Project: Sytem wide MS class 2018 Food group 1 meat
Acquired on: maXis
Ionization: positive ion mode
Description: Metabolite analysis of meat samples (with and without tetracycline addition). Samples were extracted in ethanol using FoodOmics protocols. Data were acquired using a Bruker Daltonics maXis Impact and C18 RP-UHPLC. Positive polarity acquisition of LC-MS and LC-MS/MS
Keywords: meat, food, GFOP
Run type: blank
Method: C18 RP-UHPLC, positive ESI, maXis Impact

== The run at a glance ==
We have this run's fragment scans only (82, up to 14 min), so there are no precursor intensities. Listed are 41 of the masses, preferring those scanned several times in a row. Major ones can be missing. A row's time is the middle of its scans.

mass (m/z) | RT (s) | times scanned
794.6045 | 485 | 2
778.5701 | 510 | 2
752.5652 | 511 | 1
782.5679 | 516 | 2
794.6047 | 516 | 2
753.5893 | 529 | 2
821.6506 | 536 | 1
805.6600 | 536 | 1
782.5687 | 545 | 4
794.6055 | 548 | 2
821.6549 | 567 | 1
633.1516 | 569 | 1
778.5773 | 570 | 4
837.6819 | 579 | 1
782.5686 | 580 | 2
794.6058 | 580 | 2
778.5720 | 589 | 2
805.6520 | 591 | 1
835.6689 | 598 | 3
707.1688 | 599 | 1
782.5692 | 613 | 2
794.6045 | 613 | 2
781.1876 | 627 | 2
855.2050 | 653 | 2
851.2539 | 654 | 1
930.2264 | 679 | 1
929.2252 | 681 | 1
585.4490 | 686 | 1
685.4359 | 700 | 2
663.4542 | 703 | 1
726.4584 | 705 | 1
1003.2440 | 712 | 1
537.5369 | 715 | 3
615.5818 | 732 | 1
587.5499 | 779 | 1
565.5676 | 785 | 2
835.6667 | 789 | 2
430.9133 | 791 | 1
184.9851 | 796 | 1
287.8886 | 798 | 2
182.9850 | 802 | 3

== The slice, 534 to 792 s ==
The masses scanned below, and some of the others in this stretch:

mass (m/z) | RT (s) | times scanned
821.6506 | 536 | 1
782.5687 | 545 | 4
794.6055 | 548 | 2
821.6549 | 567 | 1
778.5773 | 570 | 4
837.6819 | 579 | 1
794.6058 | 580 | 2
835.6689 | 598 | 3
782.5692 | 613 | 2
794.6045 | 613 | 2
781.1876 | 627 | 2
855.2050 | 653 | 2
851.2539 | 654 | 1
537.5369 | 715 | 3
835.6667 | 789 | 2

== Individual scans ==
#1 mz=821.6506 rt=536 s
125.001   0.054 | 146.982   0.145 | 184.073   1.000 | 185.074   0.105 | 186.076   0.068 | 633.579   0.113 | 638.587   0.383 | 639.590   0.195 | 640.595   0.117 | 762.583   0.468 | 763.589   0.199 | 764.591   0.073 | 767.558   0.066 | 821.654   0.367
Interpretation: Best ion formula, uncertain: C46H91N2NaO6P+. Estimated probability 0.74.
Peak assignments:
821.654 C46H91N2NaO6P+ (precursor)
146.982 C2H5NaO4P+

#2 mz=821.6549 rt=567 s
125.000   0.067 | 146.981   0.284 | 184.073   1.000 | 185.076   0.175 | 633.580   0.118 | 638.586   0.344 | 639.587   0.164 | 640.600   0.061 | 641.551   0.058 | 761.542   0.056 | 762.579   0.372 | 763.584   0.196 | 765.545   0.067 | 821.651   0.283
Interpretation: Best ion formula, uncertain: C46H91N2NaO6P+. Estimated probability 0.74.
Peak assignments:
821.651 C46H91N2NaO6P+ (precursor)
762.579 C43H82NNaO6P+
146.981 C2H5NaO4P+

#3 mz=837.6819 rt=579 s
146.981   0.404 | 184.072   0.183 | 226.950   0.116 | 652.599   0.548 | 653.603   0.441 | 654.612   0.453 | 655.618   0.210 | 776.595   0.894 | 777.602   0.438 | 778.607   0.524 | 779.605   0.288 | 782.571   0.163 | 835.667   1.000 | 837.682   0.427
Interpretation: The ion is C47H95N2NaO6P+. Estimated probability 0.94.
Peak assignments:
837.682 C47H95N2NaO6P+ (precursor)
779.605 C43H85N2NaO6P+
778.607 C44H86NNaO6P+

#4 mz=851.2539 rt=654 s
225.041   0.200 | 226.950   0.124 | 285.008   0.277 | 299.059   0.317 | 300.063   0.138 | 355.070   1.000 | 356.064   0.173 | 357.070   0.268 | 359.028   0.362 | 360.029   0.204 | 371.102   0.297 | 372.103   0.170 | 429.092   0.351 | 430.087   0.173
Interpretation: Reads as siloxane background ion. Estimated probability 0.95.

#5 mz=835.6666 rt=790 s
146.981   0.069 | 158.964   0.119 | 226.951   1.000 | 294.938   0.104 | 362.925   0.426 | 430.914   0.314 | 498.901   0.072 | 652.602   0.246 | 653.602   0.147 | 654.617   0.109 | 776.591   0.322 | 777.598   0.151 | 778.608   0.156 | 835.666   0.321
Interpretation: The ion is C47H93N2NaO6P+. This scan alone may not settle the call.

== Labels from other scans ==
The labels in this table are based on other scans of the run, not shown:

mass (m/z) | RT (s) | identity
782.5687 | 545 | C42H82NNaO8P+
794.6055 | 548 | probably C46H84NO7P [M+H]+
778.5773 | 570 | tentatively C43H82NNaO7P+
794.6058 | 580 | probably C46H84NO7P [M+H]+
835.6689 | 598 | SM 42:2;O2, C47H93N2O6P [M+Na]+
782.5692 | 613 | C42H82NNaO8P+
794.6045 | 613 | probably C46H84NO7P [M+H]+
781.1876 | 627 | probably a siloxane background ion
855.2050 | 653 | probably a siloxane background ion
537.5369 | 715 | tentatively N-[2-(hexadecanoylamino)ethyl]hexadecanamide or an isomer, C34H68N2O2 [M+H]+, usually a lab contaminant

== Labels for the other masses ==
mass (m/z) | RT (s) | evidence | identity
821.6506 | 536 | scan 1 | tentatively C46H91N2NaO6P+
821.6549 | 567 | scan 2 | tentatively C46H91N2NaO6P+
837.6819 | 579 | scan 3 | C47H95N2NaO6P+
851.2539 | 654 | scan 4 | probably a siloxane background ion
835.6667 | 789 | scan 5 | probably C47H93N2NaO6P+